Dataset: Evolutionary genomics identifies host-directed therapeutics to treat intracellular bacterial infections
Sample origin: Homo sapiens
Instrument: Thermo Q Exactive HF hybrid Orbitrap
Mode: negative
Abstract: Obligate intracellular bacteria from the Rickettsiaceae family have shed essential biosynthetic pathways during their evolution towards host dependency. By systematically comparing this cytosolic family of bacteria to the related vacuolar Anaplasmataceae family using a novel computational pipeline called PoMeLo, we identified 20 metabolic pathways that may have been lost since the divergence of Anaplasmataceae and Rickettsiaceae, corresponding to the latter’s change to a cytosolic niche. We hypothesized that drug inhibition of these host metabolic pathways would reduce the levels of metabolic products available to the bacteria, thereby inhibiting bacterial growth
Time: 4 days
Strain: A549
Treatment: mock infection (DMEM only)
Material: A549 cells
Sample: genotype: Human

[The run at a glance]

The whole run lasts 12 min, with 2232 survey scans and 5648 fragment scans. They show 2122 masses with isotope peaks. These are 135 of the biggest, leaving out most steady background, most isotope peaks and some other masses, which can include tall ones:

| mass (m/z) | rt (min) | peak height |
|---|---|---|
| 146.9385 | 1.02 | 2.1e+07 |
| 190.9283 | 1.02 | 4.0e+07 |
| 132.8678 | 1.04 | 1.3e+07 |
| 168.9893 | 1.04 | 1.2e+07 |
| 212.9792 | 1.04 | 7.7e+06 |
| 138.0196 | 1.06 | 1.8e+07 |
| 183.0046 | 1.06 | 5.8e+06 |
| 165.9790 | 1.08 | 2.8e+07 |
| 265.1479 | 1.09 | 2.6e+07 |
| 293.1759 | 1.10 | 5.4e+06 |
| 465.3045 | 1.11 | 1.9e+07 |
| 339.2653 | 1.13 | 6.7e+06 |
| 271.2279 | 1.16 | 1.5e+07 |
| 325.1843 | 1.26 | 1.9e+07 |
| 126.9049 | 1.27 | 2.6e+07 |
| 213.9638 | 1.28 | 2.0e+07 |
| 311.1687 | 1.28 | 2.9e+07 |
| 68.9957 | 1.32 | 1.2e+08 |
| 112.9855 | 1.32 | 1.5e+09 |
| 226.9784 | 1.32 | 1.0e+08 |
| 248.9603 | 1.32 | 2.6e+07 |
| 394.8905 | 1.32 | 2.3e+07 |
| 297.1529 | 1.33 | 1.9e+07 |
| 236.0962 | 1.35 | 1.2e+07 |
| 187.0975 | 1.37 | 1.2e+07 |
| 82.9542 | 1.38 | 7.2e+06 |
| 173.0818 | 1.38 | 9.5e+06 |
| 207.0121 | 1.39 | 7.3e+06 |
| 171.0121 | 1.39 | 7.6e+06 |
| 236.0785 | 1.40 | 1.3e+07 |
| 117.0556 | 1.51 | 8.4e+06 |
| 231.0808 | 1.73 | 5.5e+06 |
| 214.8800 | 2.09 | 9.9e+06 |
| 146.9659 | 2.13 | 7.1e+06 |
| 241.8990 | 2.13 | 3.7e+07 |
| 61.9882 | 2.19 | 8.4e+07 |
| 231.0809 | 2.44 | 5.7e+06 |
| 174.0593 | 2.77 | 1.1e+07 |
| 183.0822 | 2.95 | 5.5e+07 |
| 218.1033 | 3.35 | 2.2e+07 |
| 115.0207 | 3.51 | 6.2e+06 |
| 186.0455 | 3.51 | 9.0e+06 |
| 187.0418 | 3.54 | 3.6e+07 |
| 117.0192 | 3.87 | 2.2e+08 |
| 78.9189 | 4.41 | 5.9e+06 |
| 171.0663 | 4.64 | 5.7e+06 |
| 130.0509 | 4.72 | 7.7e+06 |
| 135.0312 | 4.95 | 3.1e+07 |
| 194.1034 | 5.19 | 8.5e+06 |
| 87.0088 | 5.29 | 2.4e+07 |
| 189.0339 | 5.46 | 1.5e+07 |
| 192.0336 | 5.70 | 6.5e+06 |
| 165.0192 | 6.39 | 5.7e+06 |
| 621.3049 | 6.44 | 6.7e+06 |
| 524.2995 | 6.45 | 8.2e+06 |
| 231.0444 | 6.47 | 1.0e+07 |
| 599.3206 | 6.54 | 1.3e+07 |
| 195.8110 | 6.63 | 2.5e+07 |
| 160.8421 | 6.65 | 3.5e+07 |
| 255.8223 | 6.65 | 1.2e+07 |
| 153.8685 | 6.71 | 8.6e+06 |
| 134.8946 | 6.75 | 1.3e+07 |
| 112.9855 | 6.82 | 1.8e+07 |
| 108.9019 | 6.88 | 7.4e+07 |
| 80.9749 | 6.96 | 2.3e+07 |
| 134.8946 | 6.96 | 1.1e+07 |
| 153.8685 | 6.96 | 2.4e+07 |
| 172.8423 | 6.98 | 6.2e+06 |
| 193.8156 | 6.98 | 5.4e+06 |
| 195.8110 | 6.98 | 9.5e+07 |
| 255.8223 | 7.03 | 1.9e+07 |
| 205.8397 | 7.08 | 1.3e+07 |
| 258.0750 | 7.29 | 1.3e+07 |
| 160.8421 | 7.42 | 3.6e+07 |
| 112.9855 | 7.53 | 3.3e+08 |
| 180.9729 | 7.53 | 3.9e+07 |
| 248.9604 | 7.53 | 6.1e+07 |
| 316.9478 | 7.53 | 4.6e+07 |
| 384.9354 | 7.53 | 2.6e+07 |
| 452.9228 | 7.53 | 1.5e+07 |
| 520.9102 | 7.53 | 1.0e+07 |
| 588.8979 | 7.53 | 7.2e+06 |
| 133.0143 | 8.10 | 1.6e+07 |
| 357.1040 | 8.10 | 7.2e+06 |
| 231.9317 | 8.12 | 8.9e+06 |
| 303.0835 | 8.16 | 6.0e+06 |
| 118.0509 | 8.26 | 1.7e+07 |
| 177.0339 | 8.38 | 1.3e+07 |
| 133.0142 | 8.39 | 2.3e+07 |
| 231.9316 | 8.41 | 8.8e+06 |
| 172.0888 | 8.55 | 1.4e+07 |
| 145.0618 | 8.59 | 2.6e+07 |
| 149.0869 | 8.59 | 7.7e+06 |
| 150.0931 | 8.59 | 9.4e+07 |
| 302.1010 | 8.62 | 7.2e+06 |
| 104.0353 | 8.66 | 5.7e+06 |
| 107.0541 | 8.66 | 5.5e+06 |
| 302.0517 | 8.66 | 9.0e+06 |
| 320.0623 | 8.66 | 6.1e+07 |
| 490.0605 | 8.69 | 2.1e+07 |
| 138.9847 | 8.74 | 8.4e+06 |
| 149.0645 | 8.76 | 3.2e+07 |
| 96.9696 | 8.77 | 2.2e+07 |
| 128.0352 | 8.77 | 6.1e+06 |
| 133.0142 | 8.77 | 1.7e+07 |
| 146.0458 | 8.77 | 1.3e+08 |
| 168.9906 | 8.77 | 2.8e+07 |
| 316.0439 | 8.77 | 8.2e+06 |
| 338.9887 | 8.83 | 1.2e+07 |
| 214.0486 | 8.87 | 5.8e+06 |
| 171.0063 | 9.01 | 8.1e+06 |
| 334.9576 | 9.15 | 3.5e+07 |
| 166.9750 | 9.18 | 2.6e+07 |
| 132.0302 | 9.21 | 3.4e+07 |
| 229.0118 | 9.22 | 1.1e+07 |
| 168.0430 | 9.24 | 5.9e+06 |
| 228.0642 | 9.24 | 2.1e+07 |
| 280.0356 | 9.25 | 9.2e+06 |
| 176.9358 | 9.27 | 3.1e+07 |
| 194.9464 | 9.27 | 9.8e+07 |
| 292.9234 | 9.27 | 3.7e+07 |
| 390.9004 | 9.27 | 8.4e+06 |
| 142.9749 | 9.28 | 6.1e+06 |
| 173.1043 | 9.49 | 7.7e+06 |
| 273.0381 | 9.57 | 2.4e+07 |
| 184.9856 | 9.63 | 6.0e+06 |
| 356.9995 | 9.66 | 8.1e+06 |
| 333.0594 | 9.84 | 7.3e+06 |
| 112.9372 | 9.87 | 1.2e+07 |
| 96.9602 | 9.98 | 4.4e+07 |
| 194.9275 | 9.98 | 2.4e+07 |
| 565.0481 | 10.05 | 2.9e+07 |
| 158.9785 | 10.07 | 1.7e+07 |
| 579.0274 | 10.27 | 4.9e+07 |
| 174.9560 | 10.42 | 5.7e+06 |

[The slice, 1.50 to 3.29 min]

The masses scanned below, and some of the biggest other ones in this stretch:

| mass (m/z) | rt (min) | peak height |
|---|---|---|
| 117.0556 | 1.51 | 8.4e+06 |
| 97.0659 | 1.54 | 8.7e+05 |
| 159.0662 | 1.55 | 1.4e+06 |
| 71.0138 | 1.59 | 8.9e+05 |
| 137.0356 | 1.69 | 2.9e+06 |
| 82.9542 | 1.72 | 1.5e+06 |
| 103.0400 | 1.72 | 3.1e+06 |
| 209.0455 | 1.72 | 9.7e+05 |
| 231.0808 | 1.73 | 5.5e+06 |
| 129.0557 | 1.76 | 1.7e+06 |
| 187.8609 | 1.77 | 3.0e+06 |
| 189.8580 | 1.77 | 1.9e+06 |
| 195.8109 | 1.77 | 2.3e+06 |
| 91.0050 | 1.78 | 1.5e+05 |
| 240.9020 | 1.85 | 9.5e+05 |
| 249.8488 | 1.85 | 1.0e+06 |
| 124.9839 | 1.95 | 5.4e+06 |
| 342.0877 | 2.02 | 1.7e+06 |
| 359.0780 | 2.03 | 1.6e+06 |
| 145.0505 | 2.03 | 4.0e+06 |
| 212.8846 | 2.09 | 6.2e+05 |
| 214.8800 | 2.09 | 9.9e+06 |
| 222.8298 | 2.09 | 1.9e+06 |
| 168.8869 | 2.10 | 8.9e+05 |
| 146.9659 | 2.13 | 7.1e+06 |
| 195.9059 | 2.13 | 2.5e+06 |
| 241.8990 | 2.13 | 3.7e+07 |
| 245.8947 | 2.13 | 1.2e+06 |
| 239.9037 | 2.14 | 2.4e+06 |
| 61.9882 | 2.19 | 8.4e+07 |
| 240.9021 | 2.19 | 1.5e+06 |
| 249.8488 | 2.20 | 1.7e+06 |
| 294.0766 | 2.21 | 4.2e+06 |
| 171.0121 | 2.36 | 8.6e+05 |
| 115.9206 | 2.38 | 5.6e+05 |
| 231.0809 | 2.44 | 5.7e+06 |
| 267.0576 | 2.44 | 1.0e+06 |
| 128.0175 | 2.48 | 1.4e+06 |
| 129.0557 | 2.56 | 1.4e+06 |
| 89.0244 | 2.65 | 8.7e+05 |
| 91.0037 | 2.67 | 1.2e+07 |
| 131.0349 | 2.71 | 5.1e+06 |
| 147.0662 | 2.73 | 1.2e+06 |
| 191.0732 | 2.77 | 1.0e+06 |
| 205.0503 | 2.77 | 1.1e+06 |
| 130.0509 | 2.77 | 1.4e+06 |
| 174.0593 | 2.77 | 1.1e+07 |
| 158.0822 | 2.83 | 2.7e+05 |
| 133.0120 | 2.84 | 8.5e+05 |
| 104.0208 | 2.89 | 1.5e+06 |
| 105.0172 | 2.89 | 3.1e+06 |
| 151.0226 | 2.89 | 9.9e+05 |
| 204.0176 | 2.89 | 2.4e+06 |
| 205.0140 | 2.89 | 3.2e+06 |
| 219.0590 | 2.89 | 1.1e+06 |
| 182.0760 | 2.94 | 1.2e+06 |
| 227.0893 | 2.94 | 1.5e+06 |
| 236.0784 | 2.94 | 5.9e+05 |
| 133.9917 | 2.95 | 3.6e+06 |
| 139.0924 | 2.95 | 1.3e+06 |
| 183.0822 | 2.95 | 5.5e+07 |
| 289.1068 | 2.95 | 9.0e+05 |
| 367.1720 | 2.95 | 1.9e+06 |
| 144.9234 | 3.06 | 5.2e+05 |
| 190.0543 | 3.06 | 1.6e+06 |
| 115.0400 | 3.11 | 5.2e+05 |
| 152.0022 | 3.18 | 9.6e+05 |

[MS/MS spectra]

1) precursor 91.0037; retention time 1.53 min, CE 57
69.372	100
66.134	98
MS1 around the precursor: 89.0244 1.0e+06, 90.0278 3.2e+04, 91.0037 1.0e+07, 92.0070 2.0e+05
Best ion formula, uncertain: C2H3O4-. This scan alone may not settle the call. Much of the strong signal is not assigned to this ion.

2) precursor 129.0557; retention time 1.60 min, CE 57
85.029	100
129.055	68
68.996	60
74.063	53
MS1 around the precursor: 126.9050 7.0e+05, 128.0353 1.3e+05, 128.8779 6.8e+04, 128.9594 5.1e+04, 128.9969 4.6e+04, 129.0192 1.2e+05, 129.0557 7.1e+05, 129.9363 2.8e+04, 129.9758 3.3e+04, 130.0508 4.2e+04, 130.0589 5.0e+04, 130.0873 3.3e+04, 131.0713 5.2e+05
Likely formula C6H10O3 ([M-H]-, ion C6H9O3-).

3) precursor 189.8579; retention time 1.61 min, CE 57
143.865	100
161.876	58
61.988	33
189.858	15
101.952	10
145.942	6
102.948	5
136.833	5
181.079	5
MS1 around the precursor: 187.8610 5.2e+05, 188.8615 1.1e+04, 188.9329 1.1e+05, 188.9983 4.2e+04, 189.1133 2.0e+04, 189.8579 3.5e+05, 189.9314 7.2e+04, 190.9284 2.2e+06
Reads as inorganic or metal-containing ion. This scan alone may not settle the call.

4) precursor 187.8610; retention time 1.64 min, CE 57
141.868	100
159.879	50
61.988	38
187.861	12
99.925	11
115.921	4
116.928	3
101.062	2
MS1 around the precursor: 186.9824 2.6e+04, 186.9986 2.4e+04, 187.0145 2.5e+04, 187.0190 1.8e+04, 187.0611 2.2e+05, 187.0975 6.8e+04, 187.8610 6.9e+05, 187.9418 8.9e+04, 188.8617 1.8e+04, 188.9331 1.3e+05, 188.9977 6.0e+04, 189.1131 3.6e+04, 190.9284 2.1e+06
Reads as inorganic or metal-containing ion.

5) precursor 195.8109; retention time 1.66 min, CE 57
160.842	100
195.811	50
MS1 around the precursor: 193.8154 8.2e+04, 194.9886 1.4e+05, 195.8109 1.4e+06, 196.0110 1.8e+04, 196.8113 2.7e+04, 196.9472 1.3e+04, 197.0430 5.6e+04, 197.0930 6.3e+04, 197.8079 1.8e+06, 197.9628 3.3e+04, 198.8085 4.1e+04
Reads as inorganic or metal-containing ion.

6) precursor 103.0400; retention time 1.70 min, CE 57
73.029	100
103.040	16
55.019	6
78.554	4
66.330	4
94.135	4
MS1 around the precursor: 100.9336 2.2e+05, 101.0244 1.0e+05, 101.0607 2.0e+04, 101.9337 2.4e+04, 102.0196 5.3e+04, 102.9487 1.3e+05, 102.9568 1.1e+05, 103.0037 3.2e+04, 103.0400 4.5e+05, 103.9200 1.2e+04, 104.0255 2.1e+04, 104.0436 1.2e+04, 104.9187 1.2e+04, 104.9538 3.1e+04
Ion formula C4H7O3-; adduct and structure open.
Peak assignments: 55.019 = C3H3O- loss of CH4O2; 73.029 = C3H5O2- loss of CH2O; 103.040 = C4H7O3- (precursor)

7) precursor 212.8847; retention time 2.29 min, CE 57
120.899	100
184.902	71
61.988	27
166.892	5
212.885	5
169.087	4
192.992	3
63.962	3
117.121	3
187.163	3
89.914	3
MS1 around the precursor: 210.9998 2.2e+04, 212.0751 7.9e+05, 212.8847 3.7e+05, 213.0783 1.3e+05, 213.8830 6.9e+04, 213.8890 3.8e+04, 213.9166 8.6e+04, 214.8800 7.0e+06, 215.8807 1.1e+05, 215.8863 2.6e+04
Reads as inorganic or metal-containing ion.

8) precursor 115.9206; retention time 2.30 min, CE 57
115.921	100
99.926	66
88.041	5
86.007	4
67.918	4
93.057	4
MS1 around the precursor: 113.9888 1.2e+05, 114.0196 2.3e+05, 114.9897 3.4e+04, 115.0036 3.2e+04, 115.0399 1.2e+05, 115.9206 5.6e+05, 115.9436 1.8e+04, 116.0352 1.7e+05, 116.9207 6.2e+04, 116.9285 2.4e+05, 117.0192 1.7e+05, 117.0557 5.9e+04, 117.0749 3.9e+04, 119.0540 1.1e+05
Reads as inorganic or metal-containing ion.

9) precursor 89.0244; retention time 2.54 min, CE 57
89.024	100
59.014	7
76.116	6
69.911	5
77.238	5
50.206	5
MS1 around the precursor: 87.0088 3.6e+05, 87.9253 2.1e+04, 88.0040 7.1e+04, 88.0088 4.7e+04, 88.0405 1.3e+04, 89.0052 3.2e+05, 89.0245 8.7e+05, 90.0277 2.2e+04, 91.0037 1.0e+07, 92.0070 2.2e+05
Ion formula C3H5O3-; adduct and structure open. This scan alone may not settle the call.

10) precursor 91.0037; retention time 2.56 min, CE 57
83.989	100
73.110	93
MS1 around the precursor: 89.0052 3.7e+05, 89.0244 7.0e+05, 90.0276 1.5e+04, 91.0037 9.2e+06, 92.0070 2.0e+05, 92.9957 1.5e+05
Best ion formula, uncertain: C2H3O4-. This scan alone may not settle the call. Much of the strong signal is not assigned to this ion.

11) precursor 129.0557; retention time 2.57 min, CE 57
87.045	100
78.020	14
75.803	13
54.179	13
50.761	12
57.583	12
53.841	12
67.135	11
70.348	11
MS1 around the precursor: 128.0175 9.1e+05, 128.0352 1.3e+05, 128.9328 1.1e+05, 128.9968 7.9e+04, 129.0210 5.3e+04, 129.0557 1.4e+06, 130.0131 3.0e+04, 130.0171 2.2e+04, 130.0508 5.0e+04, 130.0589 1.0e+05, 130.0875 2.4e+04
Likely formula C6H10O3 ([M-H]-, ion C6H9O3-). This scan alone may not settle the call.
Peak assignments: 87.045 = C4H7O2- loss of C2H2O
Chance of each structure for C6H10O3 [M-H]-: 2-Oxohexanoic acid, CCCCC(=O)C(=O)O (28%); 4-methyl-2-oxopentanoic acid, CC(C)CC(=O)C(=O)O (4%); 2-(hydroxymethyl)pent-2-enoic acid, CCC=C(CO)C(=O)O (3%); something else (65%)

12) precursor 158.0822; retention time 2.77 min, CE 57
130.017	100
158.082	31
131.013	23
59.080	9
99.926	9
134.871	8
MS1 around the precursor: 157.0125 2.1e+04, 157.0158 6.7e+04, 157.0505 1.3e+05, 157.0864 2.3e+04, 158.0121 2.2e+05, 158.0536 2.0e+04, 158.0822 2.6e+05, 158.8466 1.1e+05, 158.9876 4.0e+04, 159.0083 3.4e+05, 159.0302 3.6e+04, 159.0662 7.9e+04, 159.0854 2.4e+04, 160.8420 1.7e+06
Best ion formula, uncertain: C7H12NO3-. Much of the strong signal is not assigned to this ion.

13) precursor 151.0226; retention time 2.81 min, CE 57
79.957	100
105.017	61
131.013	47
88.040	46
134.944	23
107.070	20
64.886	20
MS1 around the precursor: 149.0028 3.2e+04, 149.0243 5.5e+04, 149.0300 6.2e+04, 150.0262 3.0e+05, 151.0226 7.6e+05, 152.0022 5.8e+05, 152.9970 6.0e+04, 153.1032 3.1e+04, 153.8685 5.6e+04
Losses from the precursor: CH2O2 to 105.017.

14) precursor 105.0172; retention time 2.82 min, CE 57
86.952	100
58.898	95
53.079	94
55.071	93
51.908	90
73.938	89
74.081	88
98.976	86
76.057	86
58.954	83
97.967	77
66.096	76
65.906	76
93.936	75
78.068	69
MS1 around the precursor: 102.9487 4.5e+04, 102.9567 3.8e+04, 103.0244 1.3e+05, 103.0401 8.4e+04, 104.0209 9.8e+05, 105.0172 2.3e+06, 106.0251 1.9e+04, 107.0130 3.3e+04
Reads as inorganic or metal-containing ion.

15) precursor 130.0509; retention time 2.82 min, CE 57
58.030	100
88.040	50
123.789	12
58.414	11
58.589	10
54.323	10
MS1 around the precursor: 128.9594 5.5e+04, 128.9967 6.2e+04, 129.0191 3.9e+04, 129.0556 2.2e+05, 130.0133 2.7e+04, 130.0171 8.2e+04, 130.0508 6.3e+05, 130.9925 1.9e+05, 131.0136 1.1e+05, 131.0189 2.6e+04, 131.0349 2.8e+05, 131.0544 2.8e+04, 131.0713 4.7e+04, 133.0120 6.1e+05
Tentatively N-Acetyl-beta-alanine, CC(=O)NCCC(=O)O (C5H9NO3, [M-H]-). Likely class: Carboxylic acids and derivatives.
Peak assignments: 58.030 = C2H4NO- loss of C3H4O2; 88.040 = C3H6NO2- loss of C2H2O
Chance of each structure for C5H9NO3 [M-H]-: N-Acetyl-beta-alanine, CC(=O)NCCC(=O)O (67%); N-acetylalanine, CC(=O)NC(C)C(=O)O (3%); something else (30%)

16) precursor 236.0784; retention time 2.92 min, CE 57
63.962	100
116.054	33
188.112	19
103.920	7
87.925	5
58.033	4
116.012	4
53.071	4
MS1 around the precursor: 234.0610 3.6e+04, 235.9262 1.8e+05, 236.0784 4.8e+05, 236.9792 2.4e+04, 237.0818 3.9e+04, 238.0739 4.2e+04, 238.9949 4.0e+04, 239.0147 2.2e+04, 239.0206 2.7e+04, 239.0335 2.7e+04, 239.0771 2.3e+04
Best ion formula, uncertain: C9H18NO2S2-.
Peak assignments: 116.054 = C5H10NS-; 188.112 = C9H18NOS- loss of OS
Chance of each structure for C9H19NO2S2 [M-H]-: CCCCN(CCCC)C(=S)S(=O)O (in silico) (14%); something else (86%)

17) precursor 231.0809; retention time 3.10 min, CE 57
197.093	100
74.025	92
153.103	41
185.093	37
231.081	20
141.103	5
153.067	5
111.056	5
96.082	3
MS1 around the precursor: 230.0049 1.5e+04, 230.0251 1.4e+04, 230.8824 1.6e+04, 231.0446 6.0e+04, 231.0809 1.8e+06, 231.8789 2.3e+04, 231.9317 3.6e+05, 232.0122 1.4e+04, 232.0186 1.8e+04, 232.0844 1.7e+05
Likely formula C9H16N2O3S ([M-H]-, ion C9H15N2O3S-).
Peak assignments: 74.025 = C2H4NO2-; 111.056 = C5H7N2O-; 141.103 = C7H13N2O- loss of C2H2O2S; 153.067 = C7H9N2O2- loss of C2H6OS; 153.103 = C8H13N2O- loss of CH2O2S; 185.093 = C8H13N2O3- loss of CH2S; 197.093 = C9H13N2O3- loss of H2S; 231.081 = C9H15N2O3S- (precursor)
Chance of each structure for C9H16N2O3S [M-H]-: CCCC1NC(C(=O)NCC(=O)O)CS1 (in silico) (9%); CC(C)C1NC(C(=O)NCC(=O)O)CS1 (in silico) (5%); something else (86%)

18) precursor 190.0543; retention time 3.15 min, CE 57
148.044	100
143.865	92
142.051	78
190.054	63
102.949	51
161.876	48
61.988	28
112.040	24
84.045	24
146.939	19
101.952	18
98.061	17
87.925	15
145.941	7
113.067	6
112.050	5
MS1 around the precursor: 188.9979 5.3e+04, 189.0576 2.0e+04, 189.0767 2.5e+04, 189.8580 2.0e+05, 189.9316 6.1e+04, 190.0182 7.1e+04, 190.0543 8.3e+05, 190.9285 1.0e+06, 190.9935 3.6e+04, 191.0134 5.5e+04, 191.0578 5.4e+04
Ion formula C7H12NO3S-; adduct and structure open.
Peak assignments: 84.045 = C4H6NO-; 98.061 = C5H8NO- loss of C2H4O2S; 112.040 = C5H6NO2- loss of C2H6OS; 142.051 = C6H8NO3- loss of CH4S; 148.044 = C5H10NO2S- loss of C2H2O; 190.054 = C7H12NO3S- (precursor)

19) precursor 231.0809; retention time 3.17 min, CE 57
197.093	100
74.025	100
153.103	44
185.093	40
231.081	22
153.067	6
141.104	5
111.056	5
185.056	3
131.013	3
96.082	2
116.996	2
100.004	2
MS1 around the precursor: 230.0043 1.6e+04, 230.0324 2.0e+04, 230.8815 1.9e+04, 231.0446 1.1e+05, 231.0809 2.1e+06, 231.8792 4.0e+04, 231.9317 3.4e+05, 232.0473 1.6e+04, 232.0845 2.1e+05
Ion formula C9H15N2O3S-; adduct and structure open.
Peak assignments: 74.025 = C2H4NO2-; 111.056 = C5H7N2O-; 141.104 = C7H13N2O- loss of C2H2O2S; 153.067 = C7H9N2O2- loss of C2H6OS; 153.103 = C8H13N2O- loss of CH2O2S; 185.093 = C8H13N2O3- loss of CH2S; 197.093 = C9H13N2O3- loss of H2S; 231.081 = C9H15N2O3S- (precursor)

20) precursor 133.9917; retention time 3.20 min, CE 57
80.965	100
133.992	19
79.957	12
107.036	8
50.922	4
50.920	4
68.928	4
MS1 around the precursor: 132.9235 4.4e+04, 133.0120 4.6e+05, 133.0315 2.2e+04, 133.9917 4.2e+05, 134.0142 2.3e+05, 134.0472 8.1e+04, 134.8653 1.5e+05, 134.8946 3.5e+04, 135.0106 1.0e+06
[M-H]- of C3H5NO3S, probably 2-cyanoethanesulfonic acid, N#CCCS(=O)(=O)O. Likely class: Organic sulfonic acids and derivatives.
Peak assignments: 80.965 = HO3S- loss of C3H3N; 133.992 = C3H4NO3S- (precursor)
Chance of each structure for C3H5NO3S [M-H]-: 2-cyanoethanesulfonic acid, N#CCCS(=O)(=O)O (78%); something else (22%)

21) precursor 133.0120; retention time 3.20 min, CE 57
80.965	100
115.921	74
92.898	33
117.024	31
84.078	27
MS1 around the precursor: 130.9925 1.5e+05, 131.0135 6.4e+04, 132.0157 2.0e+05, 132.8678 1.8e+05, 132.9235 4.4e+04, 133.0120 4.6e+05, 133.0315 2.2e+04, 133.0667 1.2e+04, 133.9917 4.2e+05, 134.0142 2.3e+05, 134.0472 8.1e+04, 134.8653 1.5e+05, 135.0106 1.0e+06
Reads as inorganic or metal-containing ion.

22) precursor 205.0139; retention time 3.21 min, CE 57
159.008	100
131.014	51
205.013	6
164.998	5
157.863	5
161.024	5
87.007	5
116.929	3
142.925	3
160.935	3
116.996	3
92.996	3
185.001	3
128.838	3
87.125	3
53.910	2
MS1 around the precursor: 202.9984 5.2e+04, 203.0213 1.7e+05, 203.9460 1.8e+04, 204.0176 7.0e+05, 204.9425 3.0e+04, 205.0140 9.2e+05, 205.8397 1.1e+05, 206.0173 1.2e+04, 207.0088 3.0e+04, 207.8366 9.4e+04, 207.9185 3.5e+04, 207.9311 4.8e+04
Losses from the precursor: CH2O2 to 159.008, C2H2O3 to 131.014.

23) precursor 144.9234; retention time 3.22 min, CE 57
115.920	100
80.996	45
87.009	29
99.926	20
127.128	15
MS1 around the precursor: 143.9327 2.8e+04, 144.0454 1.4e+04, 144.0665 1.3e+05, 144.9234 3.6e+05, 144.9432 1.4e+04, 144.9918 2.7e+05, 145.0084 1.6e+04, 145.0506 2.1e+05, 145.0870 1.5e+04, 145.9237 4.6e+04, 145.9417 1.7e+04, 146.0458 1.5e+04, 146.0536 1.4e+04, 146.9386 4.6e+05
Probably not a sample metabolite as such: iron adduct ion, FeC2HO4-. This scan alone may not settle the call. The spectrum may be mixed.

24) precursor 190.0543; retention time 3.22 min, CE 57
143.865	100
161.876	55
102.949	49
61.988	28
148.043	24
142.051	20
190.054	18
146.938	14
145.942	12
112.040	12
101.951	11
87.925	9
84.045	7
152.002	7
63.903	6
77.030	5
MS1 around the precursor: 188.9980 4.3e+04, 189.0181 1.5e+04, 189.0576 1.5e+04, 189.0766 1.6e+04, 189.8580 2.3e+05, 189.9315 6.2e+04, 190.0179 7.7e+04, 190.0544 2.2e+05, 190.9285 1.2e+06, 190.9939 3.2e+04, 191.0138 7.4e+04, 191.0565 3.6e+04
Ion formula C7H12NO3S-; adduct and structure open. Much of the strong signal is not assigned to this ion. The spectrum may be mixed.

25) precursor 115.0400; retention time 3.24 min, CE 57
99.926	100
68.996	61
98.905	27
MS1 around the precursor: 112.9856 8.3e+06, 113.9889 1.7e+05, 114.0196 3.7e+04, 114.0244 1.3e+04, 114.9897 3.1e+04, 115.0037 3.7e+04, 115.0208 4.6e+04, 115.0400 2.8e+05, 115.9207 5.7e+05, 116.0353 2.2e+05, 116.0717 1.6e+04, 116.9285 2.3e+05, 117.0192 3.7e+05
Best ion formula, uncertain: C5H7O3-. Much of the strong signal is not assigned to this ion.

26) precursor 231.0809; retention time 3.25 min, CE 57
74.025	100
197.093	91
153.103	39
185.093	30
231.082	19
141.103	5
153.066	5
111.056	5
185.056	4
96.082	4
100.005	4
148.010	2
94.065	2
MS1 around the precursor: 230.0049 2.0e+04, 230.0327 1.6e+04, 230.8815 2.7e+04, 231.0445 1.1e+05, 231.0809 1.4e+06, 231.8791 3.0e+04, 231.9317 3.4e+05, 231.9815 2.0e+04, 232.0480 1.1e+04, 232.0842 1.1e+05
Ion formula C9H15N2O3S-; adduct and structure open.
Peak assignments: 74.025 = C2H4NO2-; 111.056 = C5H7N2O-; 141.103 = C7H13N2O- loss of C2H2O2S; 153.066 = C7H9N2O2- loss of C2H6OS; 153.103 = C8H13N2O- loss of CH2O2S; 185.093 = C8H13N2O3- loss of CH2S; 197.093 = C9H13N2O3- loss of H2S; 231.082 = C9H15N2O3S- (precursor)

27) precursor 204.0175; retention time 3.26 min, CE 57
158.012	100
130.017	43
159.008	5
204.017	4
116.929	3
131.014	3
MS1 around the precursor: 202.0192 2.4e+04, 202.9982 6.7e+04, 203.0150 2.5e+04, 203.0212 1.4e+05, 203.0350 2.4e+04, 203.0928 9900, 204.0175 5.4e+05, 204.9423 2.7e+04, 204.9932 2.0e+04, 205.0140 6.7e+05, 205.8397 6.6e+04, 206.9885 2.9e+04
Reads as metal adduct ion.

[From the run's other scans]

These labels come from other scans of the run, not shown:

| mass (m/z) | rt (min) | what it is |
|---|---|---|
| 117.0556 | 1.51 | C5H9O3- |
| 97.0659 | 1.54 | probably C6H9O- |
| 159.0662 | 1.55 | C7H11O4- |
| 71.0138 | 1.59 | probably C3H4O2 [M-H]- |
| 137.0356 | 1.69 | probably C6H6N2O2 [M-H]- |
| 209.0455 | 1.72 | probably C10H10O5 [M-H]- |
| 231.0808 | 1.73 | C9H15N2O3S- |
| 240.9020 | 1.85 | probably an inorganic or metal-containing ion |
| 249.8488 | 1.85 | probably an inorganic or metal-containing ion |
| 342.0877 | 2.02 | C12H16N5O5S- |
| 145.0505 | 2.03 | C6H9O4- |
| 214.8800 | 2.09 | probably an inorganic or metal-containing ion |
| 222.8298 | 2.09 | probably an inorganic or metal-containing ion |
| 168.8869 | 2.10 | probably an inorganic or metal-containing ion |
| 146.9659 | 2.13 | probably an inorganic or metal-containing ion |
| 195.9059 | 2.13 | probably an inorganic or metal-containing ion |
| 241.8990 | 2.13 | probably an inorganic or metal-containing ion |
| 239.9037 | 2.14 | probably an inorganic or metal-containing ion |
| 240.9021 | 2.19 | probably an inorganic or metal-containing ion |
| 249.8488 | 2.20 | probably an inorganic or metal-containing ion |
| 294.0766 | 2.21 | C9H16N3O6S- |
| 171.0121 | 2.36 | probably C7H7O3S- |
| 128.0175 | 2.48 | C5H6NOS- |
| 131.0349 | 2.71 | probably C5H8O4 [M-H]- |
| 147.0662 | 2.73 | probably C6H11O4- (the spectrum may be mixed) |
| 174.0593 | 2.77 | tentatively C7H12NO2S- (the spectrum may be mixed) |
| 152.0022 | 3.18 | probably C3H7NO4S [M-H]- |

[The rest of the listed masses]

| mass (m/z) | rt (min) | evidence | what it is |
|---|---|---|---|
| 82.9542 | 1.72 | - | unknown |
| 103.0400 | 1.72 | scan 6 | C4H7O3- |
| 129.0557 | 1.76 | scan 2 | probably C6H10O3 [M-H]- |
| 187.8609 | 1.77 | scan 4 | probably an inorganic or metal-containing ion |
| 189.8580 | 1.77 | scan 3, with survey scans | probably an isotope peak of 187.8609 |
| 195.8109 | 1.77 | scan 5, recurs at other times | probably an inorganic or metal-containing ion (perhaps background, or a peak's tail) |
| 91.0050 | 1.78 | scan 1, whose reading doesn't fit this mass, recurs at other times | unknown (perhaps background, or a peak's tail) |
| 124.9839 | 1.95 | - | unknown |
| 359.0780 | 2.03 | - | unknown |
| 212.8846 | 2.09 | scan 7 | probably an inorganic or metal-containing ion |
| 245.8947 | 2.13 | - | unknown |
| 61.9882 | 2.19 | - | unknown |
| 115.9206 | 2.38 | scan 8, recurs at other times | probably an inorganic or metal-containing ion (perhaps background, or a peak's tail) |
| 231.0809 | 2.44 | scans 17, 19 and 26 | probably C9H16N2O3S [M-H]- |
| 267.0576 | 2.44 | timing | probably [M+Cl]- of the molecule that gives 231.0809 (C9H16N2O3S) |
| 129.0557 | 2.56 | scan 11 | probably C6H10O3 [M-H]- |
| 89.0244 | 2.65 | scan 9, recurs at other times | probably C3H5O3- (perhaps background, or a peak's tail) |
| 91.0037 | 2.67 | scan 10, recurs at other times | tentatively C2H3O4- (the spectrum may be mixed) (perhaps background, or a peak's tail) |
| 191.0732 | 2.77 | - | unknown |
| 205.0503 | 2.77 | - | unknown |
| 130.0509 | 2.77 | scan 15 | tentatively N-Acetyl-beta-alanine, C5H9NO3 [M-H]- |
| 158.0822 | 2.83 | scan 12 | tentatively C7H12NO3- (the spectrum may be mixed) |
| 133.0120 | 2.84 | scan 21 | probably an inorganic or metal-containing ion |
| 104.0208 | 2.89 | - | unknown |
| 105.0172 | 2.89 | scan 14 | probably an inorganic or metal-containing ion |
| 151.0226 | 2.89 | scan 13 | unknown |
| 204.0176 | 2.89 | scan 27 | probably a metal adduct ion |
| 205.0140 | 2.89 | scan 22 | unknown |
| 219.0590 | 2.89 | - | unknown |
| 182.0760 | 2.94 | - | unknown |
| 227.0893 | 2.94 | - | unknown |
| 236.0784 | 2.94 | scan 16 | tentatively C9H18NO2S2- |
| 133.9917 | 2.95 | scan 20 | likely 2-cyanoethanesulfonic acid, C3H5NO3S [M-H]- |
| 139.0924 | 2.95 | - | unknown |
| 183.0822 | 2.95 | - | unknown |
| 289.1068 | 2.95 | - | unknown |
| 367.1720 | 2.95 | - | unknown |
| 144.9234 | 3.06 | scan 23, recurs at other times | probably an iron adduct ion (perhaps background, or a peak's tail) |
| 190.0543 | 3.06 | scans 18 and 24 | C7H12NO3S- |
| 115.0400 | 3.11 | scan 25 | tentatively C5H7O3- (the spectrum may be mixed) |

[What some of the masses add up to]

- At 2.44 min, 2 masses probably come from one molecule, C9H16N2O3S: 231.0809 [M-H]- and 267.0576 [M+Cl]-.